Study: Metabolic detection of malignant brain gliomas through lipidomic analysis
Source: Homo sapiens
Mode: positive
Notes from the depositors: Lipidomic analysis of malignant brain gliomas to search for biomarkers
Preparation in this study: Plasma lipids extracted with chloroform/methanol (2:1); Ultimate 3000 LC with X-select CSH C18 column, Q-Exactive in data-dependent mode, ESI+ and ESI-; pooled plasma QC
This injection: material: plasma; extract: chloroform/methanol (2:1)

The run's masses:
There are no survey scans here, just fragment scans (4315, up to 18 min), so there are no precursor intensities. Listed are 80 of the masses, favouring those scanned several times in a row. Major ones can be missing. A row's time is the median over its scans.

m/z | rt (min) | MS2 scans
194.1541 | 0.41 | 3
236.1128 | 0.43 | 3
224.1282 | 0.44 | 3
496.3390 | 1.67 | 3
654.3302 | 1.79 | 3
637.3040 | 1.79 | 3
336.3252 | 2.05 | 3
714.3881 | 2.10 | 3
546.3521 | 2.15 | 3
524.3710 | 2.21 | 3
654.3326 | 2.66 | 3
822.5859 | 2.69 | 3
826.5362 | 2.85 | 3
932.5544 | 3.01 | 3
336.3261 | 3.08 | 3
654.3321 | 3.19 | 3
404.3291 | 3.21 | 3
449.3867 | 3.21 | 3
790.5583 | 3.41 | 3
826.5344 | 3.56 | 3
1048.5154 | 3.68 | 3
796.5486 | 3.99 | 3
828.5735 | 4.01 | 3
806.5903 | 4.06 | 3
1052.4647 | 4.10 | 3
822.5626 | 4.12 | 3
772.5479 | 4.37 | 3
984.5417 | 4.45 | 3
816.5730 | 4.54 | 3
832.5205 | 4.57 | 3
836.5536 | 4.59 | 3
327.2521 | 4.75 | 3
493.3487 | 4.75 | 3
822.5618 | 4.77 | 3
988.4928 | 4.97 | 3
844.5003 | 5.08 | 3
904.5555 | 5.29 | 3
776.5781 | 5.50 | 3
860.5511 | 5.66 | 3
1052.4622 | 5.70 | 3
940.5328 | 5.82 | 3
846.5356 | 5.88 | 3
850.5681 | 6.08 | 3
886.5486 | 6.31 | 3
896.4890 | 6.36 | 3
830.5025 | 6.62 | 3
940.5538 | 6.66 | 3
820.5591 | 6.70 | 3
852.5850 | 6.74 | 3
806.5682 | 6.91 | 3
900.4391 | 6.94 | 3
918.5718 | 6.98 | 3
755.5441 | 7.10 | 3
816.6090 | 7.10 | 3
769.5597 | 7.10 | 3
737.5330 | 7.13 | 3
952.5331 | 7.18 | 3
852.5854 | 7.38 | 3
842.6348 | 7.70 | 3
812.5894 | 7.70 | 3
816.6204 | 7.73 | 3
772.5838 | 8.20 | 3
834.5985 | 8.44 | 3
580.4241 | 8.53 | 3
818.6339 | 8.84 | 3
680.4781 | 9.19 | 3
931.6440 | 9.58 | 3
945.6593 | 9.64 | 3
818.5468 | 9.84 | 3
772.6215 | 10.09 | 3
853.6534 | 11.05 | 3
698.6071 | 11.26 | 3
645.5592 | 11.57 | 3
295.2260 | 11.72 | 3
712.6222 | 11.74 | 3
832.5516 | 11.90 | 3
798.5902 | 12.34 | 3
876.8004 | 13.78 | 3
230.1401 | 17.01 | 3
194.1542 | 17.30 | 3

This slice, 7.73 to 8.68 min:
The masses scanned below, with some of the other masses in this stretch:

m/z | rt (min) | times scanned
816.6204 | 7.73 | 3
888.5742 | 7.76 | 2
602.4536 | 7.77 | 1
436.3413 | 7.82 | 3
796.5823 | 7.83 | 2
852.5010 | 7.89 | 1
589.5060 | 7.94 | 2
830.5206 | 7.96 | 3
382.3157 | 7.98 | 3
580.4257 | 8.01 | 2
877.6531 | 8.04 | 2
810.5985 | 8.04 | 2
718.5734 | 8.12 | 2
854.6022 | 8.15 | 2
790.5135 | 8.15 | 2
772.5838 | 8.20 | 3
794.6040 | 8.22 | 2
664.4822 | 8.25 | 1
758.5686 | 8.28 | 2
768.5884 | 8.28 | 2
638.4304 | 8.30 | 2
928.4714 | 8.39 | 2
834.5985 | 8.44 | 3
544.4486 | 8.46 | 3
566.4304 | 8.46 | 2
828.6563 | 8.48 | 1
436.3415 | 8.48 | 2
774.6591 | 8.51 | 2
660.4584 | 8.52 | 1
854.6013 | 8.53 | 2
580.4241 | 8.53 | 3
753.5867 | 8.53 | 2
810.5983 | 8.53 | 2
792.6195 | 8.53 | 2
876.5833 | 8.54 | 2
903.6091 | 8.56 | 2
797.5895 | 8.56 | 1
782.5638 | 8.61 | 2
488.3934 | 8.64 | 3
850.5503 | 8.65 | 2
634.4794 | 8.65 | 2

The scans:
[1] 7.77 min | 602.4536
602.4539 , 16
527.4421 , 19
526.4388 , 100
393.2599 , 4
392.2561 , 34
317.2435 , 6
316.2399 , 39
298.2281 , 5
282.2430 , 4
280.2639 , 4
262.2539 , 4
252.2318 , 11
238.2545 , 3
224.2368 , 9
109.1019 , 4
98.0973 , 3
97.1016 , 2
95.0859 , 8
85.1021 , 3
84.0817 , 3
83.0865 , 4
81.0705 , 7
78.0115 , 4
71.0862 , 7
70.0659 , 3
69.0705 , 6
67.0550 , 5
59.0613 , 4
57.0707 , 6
By mass alone: 95.0859 C7H11+, 81.0705 C6H9+, 71.0862 C5H11+, 69.0705 C5H9+, 57.0707 C4H9+. No formula scored well. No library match.

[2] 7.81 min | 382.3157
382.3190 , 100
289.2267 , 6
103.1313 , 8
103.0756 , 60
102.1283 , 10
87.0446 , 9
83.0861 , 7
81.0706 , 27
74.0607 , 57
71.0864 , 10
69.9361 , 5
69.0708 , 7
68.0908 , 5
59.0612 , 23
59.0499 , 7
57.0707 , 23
By mass alone: 102.1283 C6H16N+, 87.0446 C4H7O2+, 83.0861 C6H11+, 81.0706 C6H9+, 74.0607 C3H8NO+, 71.0864 C5H11+, 69.0708 C5H9+, 59.0612 C2H7N2+, 59.0499 C3H7O+, 57.0707 C4H9+. Candidate ion formulas, none certain: C20H40N5O2+ 0.26. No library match.

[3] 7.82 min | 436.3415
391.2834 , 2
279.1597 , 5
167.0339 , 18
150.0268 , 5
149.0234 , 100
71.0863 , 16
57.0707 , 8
Ion C26H46NO4+, likely [M+NH4]+ of C26H42O4; structure open. Class: Benzene and substituted derivatives.
Peaks: 279.1597 C16H23O4+; 167.0339 C8H7O4+; 149.0234 C8H5O3+; 71.0863 C5H11+; 57.0707 C4H9+
Structure candidates for C26H42O4 [M+NH4]+, most likely first: Dinonyl phthalate, CCCCCCCCCOC(=O)c1ccccc1C(=O)OCCCCCCCCC, p=11%; Octyl decyl phthalate, CCCCCCCCCCOC(=O)c1ccccc1C(=O)OCCCCCCCC, p=5%; 1-O-heptyl 2-O-undecyl benzene-1,2-dicarboxylate, CCCCCCCCCCCOC(=O)c1ccccc1C(=O)OCCCCCCC, p=4%; bis(2-ethylheptyl) benzene-1,2-dicarboxylate, CCCCCC(CC)COC(=O)c1ccccc1C(=O)OCC(CC)CCCCC, p=3%; other, p=77%

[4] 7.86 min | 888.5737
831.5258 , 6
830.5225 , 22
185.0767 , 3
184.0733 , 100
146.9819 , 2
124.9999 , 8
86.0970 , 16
Probably PC 42:9;O2, C50H82NO10P, as [M+H]+.
Peaks: 124.9999 C2H6O4P+; 86.0970 C5H12N+

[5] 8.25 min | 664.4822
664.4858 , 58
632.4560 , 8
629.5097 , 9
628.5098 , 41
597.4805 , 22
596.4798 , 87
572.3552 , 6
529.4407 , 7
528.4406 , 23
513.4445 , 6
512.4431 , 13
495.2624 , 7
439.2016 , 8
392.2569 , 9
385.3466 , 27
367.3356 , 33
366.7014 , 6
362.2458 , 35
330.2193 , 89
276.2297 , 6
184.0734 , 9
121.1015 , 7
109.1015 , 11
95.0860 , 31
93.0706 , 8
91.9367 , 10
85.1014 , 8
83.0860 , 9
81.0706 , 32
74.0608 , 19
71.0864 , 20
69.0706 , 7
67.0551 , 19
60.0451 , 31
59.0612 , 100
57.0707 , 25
Precursor loses HCl to 628.5098. By mass alone: 121.1015 C9H13+, 109.1015 C8H13+, 95.0860 C7H11+, 93.0706 C7H9+, 85.1014 C6H13+, 83.0860 C6H11+, 81.0706 C6H9+, 74.0608 C3H8NO+, 71.0864 C5H11+, 69.0706 C5H9+, 67.0551 C5H7+, 60.0451 C2H6NO+, 59.0612 C2H7N2+, 57.0707 C4H9+. No formula scored well. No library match.

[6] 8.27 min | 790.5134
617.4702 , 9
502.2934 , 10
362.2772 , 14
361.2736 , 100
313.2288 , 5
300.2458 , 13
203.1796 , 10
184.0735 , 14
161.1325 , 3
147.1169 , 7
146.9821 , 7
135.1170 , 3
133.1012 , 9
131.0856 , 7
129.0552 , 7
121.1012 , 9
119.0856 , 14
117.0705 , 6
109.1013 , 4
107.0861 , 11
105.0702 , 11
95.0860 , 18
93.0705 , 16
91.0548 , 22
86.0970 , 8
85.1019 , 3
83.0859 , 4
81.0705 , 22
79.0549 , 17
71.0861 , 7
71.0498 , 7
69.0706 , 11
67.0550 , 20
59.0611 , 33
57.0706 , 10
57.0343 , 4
By mass alone: 147.1169 C11H15+, 133.1012 C10H13+, 131.0856 C10H11+, 121.1012 C9H13+, 119.0856 C9H11+, 117.0705 C9H9+, 107.0861 C8H11+, 105.0702 C8H9+, 95.0860 C7H11+, 93.0705 C7H9+, 91.0548 C7H7+, 86.0970 C5H12N+, 81.0705 C6H9+, 79.0549 C6H7+, 71.0861 C5H11+, 69.0706 C5H9+, 67.0550 C5H7+, 59.0611 C2H7N2+, 57.0706 C4H9+. No formula scored well. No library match.

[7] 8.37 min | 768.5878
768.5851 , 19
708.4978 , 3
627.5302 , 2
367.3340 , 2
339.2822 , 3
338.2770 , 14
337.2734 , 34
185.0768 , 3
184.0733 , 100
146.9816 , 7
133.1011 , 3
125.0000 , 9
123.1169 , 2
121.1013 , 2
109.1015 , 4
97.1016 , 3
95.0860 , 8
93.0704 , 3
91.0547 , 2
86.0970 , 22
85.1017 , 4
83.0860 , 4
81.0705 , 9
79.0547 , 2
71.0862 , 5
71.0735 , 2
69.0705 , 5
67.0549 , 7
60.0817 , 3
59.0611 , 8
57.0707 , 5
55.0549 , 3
Best ion formula, uncertain: C44H83NO7P+. Class: Glycerophospholipids.
Peaks: 768.5851 precursor; 337.2734 C21H37O3+; 125.0000 C2H6O4P+; 109.1015 C8H13+; 95.0860 C7H11+; 86.0970 C5H12N+; 81.0705 C6H9+; 71.0862 C5H11+; 69.0705 C5H9+; 67.0549 C5H7+; 57.0707 C4H9+

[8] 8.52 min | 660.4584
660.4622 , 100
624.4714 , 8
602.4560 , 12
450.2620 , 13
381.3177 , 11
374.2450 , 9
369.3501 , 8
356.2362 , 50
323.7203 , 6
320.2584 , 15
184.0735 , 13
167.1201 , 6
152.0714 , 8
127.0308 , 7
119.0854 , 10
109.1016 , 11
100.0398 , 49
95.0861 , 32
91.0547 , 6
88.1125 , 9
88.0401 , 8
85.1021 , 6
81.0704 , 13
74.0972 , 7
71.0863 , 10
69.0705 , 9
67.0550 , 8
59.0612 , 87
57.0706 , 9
By mass alone: 119.0854 C9H11+, 109.1016 C8H13+, 100.0398 C4H6NO2+, 95.0861 C7H11+, 91.0547 C7H7+, 88.1125 C5H14N+, 88.0401 C3H6NO2+, 85.1021 C6H13+, 81.0704 C6H9+, 74.0972 C4H12N+, 71.0863 C5H11+, 69.0705 C5H9+, 67.0550 C5H7+, 59.0612 C2H7N2+, 57.0706 C4H9+. No formula scored well. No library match.

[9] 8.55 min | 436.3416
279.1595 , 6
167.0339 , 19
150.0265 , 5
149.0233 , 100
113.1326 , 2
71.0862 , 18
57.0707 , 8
Ion C26H46NO4+, likely [M+NH4]+ of C26H42O4; structure open.
Peaks: 279.1595 C16H23O4+; 167.0339 C8H7O4+; 149.0233 C8H5O3+; 71.0862 C5H11+; 57.0707 C4H9+
Structure candidates for C26H42O4 [M+NH4]+, most likely first: Dinonyl phthalate, CCCCCCCCCOC(=O)c1ccccc1C(=O)OCCCCCCCCC, p=11%; Octyl decyl phthalate, CCCCCCCCCCOC(=O)c1ccccc1C(=O)OCCCCCCCC, p=5%; 1-O-heptyl 2-O-undecyl benzene-1,2-dicarboxylate, CCCCCCCCCCCOC(=O)c1ccccc1C(=O)OCCCCCCC, p=4%; bis(2-ethylheptyl) benzene-1,2-dicarboxylate, CCCCCC(CC)COC(=O)c1ccccc1C(=O)OCC(CC)CCCCC, p=3%; other, p=77%

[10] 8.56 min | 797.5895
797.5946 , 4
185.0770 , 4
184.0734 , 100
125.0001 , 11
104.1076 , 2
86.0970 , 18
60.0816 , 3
Best ion formula, uncertain: C45H83NO8P+.

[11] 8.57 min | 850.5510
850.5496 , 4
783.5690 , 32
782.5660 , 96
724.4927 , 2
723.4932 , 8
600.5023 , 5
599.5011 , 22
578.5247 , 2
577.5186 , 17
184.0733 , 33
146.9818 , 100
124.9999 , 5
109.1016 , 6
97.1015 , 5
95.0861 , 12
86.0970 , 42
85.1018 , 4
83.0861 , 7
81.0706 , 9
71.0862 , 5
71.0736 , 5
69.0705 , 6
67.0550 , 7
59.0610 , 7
By mass alone: 109.1016 C8H13+, 95.0861 C7H11+, 86.0970 C5H12N+, 83.0861 C6H11+, 81.0706 C6H9+, 69.0705 C5H9+, 67.0550 C5H7+, 59.0610 C2H7N2+. No formula scored well. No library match.

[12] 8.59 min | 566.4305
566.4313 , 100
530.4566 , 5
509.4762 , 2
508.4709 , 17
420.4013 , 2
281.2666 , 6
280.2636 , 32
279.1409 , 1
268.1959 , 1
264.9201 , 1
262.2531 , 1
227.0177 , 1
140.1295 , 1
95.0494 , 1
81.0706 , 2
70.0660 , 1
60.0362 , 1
Precursor loses HCl to 530.4566. By mass alone: 81.0706 C6H9+. No formula scored well. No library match.

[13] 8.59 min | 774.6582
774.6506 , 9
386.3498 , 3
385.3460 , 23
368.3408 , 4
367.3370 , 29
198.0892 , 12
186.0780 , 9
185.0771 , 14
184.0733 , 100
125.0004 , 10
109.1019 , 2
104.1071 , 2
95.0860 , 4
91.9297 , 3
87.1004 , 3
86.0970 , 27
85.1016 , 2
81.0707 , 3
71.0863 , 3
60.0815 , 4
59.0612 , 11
By mass alone: 86.0970 C5H12N+, 59.0612 C2H7N2+. No formula scored well. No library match.

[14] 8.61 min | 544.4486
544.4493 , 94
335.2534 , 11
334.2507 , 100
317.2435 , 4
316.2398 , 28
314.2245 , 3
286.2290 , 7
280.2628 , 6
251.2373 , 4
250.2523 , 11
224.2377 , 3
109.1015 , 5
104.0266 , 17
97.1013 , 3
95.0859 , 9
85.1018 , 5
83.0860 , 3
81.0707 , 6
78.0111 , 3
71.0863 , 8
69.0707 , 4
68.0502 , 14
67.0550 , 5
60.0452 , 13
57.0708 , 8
Candidate ion formulas, none certain: C31H63NO4P+ 0.83. Top candidate: [M+H]+ of C31H62NO4P. Under C31H63NO4P+: peaks explained: 334.2507 C17H37NO3P+, 280.2628 C18H34NO+, 250.2523 C17H32N+, 109.1015 C8H13+, 95.0859 C7H11+, 85.1018 C6H13+, 81.0707 C6H9+, 71.0863 C5H11+, 69.0707 C5H9+, 68.0502 C4H6N+, 67.0550 C5H7+, 60.0452 C2H6NO+, 57.0708 C4H9+. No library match.

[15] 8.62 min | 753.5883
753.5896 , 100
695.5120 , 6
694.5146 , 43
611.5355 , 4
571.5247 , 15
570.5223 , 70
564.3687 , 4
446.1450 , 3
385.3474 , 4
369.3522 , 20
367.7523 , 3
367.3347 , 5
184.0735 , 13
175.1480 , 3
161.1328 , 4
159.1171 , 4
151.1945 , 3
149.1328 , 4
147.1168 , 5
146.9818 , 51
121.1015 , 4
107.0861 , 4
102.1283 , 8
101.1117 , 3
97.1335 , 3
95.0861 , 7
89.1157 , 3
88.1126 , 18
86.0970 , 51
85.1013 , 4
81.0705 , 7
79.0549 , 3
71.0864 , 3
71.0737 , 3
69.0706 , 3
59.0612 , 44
Probably SM 36:1;O2, C41H83N2O6P, as [M+Na]+.
Peaks: 753.5896 precursor; 695.5120 C37H73N2NaO6P+ (C4H10 lost); 694.5146 C38H74NNaO6P+ (C3H9N lost); 175.1480 C13H19+; 161.1328 C12H17+; 159.1171 C12H15+; 149.1328 C11H17+; 147.1168 C11H15+; 146.9818 C2H5NaO4P+; 121.1015 C9H13+; 107.0861 C8H11+; 102.1283 C6H16N+; 95.0861 C7H11+; 88.1126 C5H14N+; 86.0970 C5H12N+; 85.1013 C6H13+; 81.0705 C6H9+; 79.0549 C6H7+; 71.0864 C5H11+; 69.0706 C5H9+; 59.0612 C2H7N2+

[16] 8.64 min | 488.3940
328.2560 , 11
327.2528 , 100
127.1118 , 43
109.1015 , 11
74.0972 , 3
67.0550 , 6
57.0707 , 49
Best ion formula, uncertain: C27H54NO6+.
Peaks: 327.2528 C19H35O4+; 127.1118 C8H15O+; 109.1015 C8H13+; 67.0550 C5H7+; 57.0707 C4H9+

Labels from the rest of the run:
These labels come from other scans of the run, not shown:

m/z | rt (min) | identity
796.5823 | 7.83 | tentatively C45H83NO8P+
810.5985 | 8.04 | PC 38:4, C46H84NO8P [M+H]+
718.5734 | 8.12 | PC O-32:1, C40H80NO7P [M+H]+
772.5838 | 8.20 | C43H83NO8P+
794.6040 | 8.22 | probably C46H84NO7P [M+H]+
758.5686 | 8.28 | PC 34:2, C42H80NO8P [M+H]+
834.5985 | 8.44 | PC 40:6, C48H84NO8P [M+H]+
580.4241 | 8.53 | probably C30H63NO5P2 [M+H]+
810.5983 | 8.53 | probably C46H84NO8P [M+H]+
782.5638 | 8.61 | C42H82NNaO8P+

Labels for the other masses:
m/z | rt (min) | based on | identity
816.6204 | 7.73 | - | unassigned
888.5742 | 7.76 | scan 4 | likely PC 42:9;O2, C50H82NO10P [M+H]+
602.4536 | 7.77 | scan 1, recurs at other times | unassigned (perhaps background, or a peak's tail)
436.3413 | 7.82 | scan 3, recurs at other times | probably C26H42O4 [M+NH4]+ (perhaps background, or a peak's tail)
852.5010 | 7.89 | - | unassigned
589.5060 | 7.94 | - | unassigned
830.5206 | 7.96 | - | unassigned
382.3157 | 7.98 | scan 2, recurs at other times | unassigned (perhaps background, or a peak's tail)
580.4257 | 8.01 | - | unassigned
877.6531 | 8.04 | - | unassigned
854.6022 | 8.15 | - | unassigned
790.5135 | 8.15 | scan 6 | unassigned
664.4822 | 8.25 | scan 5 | unassigned
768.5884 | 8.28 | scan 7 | tentatively C44H83NO7P+
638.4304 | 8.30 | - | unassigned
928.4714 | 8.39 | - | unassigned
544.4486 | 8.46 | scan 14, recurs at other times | unassigned (perhaps background, or a peak's tail)
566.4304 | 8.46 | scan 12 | unassigned
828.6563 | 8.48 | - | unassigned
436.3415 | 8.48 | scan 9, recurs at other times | probably C26H42O4 [M+NH4]+ (perhaps background, or a peak's tail)
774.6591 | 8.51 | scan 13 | unassigned
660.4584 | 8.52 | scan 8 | unassigned
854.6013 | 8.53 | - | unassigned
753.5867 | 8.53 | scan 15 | likely SM 36:1;O2, C41H83N2O6P [M+Na]+
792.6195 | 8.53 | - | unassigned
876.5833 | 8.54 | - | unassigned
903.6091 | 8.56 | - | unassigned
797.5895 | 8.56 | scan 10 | perhaps an isotope peak of C45H83NO8P+
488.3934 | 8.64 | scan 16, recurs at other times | tentatively C27H54NO6+ (perhaps background, or a peak's tail)
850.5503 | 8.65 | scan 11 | unassigned
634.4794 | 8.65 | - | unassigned